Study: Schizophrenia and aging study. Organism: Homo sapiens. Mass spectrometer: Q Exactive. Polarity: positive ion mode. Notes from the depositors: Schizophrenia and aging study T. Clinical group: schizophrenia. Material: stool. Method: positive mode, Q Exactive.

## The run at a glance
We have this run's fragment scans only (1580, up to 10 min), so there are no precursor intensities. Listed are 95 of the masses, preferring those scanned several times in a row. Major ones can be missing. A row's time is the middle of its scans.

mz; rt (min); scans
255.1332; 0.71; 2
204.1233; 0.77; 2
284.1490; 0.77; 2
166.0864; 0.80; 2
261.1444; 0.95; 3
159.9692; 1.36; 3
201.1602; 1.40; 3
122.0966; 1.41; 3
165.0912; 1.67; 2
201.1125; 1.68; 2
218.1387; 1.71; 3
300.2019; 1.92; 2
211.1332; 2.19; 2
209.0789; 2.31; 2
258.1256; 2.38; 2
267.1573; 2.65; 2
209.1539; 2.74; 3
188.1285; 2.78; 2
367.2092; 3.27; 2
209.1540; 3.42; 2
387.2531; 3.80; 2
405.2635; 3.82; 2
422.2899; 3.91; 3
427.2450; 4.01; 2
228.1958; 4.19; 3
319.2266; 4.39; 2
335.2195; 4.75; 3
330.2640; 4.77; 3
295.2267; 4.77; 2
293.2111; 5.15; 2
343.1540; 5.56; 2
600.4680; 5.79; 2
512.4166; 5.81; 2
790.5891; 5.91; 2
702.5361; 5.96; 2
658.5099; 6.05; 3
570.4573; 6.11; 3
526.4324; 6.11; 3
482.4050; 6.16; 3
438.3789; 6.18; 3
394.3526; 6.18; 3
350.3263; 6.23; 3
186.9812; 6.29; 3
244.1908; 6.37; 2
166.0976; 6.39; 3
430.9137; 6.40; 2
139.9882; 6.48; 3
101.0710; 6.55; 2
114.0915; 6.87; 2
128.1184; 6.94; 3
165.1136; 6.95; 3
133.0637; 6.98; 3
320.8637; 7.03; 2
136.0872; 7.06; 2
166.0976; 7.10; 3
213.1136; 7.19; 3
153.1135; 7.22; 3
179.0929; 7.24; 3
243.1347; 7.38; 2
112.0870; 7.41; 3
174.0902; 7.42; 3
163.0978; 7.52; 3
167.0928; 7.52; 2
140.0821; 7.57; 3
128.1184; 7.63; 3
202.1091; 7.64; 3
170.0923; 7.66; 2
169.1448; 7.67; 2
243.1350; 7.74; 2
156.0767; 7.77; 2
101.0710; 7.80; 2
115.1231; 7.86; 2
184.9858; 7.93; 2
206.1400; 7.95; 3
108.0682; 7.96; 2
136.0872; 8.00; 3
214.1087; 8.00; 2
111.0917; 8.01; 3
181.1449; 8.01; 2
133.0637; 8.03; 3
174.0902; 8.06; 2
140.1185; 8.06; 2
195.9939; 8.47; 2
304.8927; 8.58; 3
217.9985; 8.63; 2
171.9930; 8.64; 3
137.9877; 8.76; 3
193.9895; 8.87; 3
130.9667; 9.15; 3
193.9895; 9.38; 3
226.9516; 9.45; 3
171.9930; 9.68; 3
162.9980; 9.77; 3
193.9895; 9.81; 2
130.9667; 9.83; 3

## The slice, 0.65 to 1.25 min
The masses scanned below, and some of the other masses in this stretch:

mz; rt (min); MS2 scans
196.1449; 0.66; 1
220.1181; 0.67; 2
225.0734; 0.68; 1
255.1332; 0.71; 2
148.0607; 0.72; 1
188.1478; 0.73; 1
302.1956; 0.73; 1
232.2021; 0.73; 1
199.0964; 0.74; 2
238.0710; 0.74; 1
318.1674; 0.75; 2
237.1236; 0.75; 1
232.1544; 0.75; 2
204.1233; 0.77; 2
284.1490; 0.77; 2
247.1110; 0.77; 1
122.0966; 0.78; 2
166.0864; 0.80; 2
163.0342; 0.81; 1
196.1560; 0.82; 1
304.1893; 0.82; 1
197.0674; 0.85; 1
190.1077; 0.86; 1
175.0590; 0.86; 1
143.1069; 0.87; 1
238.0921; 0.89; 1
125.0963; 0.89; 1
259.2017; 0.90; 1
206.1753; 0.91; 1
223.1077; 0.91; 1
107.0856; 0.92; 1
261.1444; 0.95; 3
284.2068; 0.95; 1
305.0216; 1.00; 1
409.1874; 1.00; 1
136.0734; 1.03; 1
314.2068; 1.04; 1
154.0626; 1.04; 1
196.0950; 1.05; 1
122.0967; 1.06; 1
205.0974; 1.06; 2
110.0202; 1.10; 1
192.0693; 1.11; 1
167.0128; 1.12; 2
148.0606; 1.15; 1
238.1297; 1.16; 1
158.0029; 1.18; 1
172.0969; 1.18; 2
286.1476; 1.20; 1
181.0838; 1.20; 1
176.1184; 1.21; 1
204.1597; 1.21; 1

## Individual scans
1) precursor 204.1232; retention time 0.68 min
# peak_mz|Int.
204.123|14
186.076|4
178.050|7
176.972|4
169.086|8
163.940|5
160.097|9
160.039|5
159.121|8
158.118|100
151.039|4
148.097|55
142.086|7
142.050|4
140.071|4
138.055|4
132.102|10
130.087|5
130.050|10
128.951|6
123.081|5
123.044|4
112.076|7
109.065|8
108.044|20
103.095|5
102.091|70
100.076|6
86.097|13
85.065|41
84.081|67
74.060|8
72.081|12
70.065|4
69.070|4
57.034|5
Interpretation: Assigned ions: 158.118 C8H16NO2+, 148.097 C6H14NO3+, 102.091 C5H12NO+, 84.081 C5H10N+. Composition C9H18NO4+; not identified further. Confidence 1.00.

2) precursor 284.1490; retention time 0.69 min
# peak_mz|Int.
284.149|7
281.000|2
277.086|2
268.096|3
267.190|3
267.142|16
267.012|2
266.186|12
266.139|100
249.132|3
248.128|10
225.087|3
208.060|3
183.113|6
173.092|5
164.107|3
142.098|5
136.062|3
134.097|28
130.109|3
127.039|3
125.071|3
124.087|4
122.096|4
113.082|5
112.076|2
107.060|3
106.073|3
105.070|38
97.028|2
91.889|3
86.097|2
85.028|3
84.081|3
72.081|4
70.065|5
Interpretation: Assigned ions: 266.139 C14H20NO4+, 248.128 C14H18NO3+, 134.097 C9H12N+, 122.096 C8H12N+, 105.070 C8H9+, 70.065 C4H8N+. Ion C14H22NO5+, likely [M+H]+ of C14H21NO5; structure open. Confidence 0.96.
Possible structures for C14H21NO5 [M+H]+ (probability): 3,4,5,6-tetrahydroxy-2-(2-phenylethylamino)hexanal, O=CC(NCCc1ccccc1)C(O)C(O)C(O)CO (0.14) | OCC1OC(O)(CNCCc2ccccc2)C(O)C1O (in silico) (0.05) | OC1COC(O)(CNCCc2ccccc2)C(O)C1O (in silico) (0.05) | OCC1(O)OC(CNCCc2ccccc2)C(O)C1O (0.03) | something else (0.73)

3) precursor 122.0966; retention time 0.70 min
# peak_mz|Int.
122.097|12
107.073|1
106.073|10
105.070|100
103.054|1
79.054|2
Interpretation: Composition C8H12N+; not identified further. Confidence 1.00. Class: Benzene and substituted derivatives. Possibly formed in the source.

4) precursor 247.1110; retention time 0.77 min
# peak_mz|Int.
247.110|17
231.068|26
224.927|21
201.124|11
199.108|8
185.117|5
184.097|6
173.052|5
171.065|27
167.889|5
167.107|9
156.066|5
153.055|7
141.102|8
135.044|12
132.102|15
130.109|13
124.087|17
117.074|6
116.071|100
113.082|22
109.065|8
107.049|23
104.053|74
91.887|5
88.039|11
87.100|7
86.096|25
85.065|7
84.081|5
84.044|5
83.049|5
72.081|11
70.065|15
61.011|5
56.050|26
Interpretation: Likely Methionylproline, CSCCC(N)C(=O)N1CCCC1C(=O)O or a close isomer (C10H18N2O3S, [M+H]+). A better scan would help confirm this. Confidence 0.71.

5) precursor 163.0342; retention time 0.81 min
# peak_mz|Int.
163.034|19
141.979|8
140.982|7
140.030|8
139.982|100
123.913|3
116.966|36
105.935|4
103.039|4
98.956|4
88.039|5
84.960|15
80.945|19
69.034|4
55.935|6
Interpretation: Likely inorganic or metal-containing ion. Confidence 0.80.

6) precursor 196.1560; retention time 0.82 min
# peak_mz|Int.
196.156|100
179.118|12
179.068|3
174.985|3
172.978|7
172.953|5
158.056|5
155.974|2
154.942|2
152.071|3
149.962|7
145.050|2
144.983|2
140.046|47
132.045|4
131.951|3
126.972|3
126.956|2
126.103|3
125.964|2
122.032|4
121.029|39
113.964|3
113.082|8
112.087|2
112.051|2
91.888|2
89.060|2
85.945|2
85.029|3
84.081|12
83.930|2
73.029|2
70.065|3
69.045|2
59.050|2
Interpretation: Ion formula probably C9H18N5+. The call may need more than this one scan.

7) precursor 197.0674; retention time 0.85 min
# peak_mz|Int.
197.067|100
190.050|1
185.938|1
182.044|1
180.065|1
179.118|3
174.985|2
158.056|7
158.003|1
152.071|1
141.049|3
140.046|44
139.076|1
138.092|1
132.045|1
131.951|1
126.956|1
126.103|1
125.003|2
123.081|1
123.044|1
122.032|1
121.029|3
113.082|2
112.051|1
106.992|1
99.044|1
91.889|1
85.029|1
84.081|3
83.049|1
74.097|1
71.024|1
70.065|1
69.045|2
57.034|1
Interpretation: Fragment formulas: 158.056 C5H8N3O3+, 140.046 C5H6N3O2+. Ion C7H9N4O3+, likely [M+H]+ of C7H8N4O3; structure open. Confidence 0.97.
Possible structures for C7H8N4O3 [M+H]+ (probability): 1,7-dimethyluric acid, Cn1c(=O)[nH]c2[nH]c(=O)n(C)c2c1=O (0.18) | something else (0.82)

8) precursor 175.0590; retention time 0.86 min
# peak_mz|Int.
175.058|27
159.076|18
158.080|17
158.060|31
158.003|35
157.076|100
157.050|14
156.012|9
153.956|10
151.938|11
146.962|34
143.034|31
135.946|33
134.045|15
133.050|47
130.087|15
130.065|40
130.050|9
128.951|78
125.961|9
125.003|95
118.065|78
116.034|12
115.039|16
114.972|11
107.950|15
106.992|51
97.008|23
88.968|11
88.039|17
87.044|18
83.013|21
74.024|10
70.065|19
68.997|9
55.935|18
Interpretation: Neutral losses: H2O to 157.050, CH4O to 143.034, C2H4O2 to 115.039. By mass alone: 143.034 C6H7O4+, 133.050 C5H9O4+, 87.044 C4H7O2+, 83.013 C4H3O2+, 70.065 C4H8N+. Formula: undetermined. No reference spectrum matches.

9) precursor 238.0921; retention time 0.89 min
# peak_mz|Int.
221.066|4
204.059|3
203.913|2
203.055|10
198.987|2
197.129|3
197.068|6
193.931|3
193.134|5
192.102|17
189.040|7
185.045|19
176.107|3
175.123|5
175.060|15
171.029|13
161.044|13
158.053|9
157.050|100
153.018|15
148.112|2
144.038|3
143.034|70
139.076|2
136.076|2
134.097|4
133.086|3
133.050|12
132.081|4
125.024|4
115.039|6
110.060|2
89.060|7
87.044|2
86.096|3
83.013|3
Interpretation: Assigned product ions: 157.050 C7H9O4+, 143.034 C6H7O4+. Ion C8H16NO7+, likely [M+NH4]+ of C8H12O7; structure open. Confidence 0.99.

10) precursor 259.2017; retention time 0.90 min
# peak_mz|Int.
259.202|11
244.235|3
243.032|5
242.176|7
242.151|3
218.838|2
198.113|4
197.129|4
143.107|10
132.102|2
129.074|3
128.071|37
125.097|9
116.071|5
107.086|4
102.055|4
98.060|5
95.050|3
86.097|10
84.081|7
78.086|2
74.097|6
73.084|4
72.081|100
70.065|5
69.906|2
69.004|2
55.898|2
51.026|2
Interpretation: Peaks explained: 143.107 C8H15O2+, 128.071 C6H10NO2+, 72.081 C4H10N+. Ion C13H27N2O3+, likely [M+H]+ of C13H26N2O3; structure open. Confidence 0.95.
Possible structures for C13H26N2O3 [M+H]+ (probability): NCCCCNC(=O)CCCCCCCC(=O)O (in silico) (0.15) | something else (0.85)

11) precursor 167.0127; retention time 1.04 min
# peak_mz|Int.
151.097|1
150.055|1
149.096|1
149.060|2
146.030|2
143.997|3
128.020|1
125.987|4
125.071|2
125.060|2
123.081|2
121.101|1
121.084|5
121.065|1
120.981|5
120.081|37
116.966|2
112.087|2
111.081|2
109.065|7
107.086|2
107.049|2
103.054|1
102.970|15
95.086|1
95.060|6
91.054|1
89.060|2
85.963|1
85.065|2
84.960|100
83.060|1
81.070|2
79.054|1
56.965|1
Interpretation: Reads as calcium adduct ion (CaC5H7N2O2+). Confidence 0.54.

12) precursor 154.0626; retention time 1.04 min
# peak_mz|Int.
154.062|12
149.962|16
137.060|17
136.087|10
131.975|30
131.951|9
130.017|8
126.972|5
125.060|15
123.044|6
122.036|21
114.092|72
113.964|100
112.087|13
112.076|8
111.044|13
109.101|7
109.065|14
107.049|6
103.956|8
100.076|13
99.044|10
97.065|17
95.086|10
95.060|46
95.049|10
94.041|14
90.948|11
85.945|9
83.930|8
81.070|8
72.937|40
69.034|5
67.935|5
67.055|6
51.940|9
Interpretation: Neutral losses: CH4O to 122.036, C2H4O2 to 94.041. By mass alone: 137.060 C8H9O2+, 125.060 C7H9O2+, 109.065 C7H9O+, 97.065 C6H9O+, 95.060 C5H7N2+. Formula: undetermined. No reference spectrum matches.

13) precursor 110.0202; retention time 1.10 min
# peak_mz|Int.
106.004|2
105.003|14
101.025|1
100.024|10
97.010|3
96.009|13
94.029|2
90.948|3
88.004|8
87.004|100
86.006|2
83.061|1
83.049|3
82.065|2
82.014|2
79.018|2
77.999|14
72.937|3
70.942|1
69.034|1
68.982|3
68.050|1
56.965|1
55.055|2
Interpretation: Likely inorganic or metal-containing ion. A better scan would help confirm this. Confidence 0.89.

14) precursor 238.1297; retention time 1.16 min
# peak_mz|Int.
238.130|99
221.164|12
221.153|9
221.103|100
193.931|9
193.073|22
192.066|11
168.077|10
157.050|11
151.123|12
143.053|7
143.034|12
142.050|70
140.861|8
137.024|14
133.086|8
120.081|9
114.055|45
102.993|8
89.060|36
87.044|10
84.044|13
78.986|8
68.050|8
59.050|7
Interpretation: Neutral losses: NH3 to 221.103, C2H7N to 193.073. By mass alone: 168.077 C7H10N3O2+, 133.086 C6H13O3+, 120.081 C8H10N+, 89.060 C4H9O2+, 87.044 C4H7O2+. Formula: undetermined. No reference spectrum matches.

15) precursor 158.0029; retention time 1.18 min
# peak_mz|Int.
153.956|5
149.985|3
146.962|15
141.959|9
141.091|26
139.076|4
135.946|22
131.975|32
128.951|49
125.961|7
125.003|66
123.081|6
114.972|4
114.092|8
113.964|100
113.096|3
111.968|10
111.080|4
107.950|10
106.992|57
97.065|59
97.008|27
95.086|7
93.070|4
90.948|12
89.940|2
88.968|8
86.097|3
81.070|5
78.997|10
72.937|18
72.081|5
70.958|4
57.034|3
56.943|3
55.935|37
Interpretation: Reads as iron adduct ion (FeC5H10O2+). Confidence 0.97.

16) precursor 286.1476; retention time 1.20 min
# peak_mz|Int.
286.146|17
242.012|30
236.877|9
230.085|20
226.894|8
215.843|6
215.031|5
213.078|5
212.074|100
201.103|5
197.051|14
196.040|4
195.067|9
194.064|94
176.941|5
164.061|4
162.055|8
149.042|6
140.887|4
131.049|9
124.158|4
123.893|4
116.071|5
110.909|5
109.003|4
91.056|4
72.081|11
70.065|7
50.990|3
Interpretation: Neutral losses: C4H8 to 230.085. Peaks explained: 230.085 C10H16NO3S+, 212.074 C10H14NO2S+, 149.042 C9H9S+, 131.049 C9H7O+, 72.081 C4H10N+, 70.065 C4H8N+. Ion C14H24NO3S+, likely [M+H]+ of C14H23NO3S; structure open. Confidence 0.80.

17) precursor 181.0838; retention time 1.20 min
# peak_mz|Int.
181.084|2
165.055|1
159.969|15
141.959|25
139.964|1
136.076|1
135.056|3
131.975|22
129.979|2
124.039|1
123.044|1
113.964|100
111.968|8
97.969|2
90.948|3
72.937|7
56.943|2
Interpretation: Composition C8H14NaO3+; not identified further. Another ion of the same compound would help confirm this. Much of the strong signal is not assigned to this ion.

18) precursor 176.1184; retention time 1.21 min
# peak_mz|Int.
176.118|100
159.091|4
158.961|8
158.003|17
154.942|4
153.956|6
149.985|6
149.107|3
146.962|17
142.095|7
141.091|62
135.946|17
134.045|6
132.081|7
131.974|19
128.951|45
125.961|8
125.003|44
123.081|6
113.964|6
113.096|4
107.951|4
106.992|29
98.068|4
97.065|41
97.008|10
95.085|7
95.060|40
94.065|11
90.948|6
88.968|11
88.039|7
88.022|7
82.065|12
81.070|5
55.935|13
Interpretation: Ion formula probably C10H14N3+. A better scan would help confirm this. Much of the strong signal is not assigned to this ion.

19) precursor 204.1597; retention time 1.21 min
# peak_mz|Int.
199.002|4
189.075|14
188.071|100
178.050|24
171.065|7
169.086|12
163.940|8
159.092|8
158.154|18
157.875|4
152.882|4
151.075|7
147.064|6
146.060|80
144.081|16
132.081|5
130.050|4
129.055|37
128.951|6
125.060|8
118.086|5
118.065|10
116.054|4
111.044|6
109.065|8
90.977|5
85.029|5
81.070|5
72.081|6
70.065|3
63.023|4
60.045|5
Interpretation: Neutral losses: CH2O2 to 158.154. Composition C10H22NO3+; not identified further. A better scan would help confirm this. Much of the strong signal is not assigned to this ion.

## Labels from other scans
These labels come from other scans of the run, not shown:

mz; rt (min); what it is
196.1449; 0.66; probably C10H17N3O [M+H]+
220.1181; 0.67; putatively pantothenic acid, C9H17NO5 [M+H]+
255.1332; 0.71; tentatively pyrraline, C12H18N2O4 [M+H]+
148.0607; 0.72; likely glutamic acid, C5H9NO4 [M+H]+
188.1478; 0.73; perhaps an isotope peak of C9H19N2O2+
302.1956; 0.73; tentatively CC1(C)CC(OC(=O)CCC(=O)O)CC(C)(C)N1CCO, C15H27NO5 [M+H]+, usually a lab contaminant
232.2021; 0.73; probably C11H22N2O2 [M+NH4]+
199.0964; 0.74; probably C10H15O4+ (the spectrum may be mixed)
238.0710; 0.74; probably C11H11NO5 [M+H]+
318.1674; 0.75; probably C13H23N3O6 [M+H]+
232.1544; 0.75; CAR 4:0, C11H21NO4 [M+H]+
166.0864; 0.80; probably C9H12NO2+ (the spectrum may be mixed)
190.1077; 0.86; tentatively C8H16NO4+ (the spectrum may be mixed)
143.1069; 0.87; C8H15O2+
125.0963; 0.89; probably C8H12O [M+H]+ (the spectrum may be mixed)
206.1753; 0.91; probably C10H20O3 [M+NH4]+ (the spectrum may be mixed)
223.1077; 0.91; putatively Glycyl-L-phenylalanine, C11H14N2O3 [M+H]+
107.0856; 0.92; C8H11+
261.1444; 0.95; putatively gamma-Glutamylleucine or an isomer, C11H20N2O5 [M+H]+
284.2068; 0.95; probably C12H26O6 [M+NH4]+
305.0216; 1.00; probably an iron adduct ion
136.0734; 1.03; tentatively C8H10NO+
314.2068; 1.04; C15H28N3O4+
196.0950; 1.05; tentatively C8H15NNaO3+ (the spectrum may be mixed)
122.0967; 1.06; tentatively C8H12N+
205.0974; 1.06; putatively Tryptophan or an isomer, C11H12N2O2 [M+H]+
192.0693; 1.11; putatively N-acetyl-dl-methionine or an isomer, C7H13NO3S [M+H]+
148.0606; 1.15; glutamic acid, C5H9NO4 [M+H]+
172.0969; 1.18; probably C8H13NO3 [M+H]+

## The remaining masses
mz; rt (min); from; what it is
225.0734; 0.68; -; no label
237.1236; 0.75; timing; probably [M+H-H2O]+ of the molecule that gives 255.1332 (tentatively pyrraline)
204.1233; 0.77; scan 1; C9H18NO4+
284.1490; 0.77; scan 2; probably C14H21NO5 [M+H]+
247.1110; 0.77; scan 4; likely Methionylproline or an isomer, C10H18N2O3S [M+H]+
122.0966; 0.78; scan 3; C8H12N+
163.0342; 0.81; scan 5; probably an inorganic or metal-containing ion
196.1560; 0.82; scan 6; tentatively C9H18N5+
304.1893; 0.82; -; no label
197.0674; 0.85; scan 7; probably C7H8N4O3 [M+H]+
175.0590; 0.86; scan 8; no label
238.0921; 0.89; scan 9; probably C8H12O7 [M+NH4]+
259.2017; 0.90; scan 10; probably C13H26N2O3 [M+H]+
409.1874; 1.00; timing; probably [2M+H]+ of the molecule that gives 205.0974 (putatively Tryptophan or an isomer)
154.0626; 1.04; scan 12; no label
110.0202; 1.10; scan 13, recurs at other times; probably an inorganic or metal-containing ion (perhaps background, or a peak's tail)
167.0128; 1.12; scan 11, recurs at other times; probably a calcium adduct ion (perhaps background, or a peak's tail)
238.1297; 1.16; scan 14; no label
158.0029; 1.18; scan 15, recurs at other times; probably an iron adduct ion (perhaps background, or a peak's tail)
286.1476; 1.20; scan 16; probably C14H23NO3S [M+H]+
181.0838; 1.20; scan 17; probably C8H14NaO3+ (the spectrum may be mixed)
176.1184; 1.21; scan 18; tentatively C10H14N3+ (the spectrum may be mixed)
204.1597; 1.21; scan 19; probably C10H22NO3+ (the spectrum may be mixed)

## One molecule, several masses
- At 0.71 min, 2 masses probably come from one molecule, tentatively pyrraline (C12H18N2O4): 255.1332 [M+H]+ and 237.1236 [M+H-H2O]+.
- At 1.06 min, 2 masses probably come from one molecule, putatively Tryptophan or an isomer (C11H12N2O2): 205.0974 [M+H]+ and 409.1874 [2M+H]+.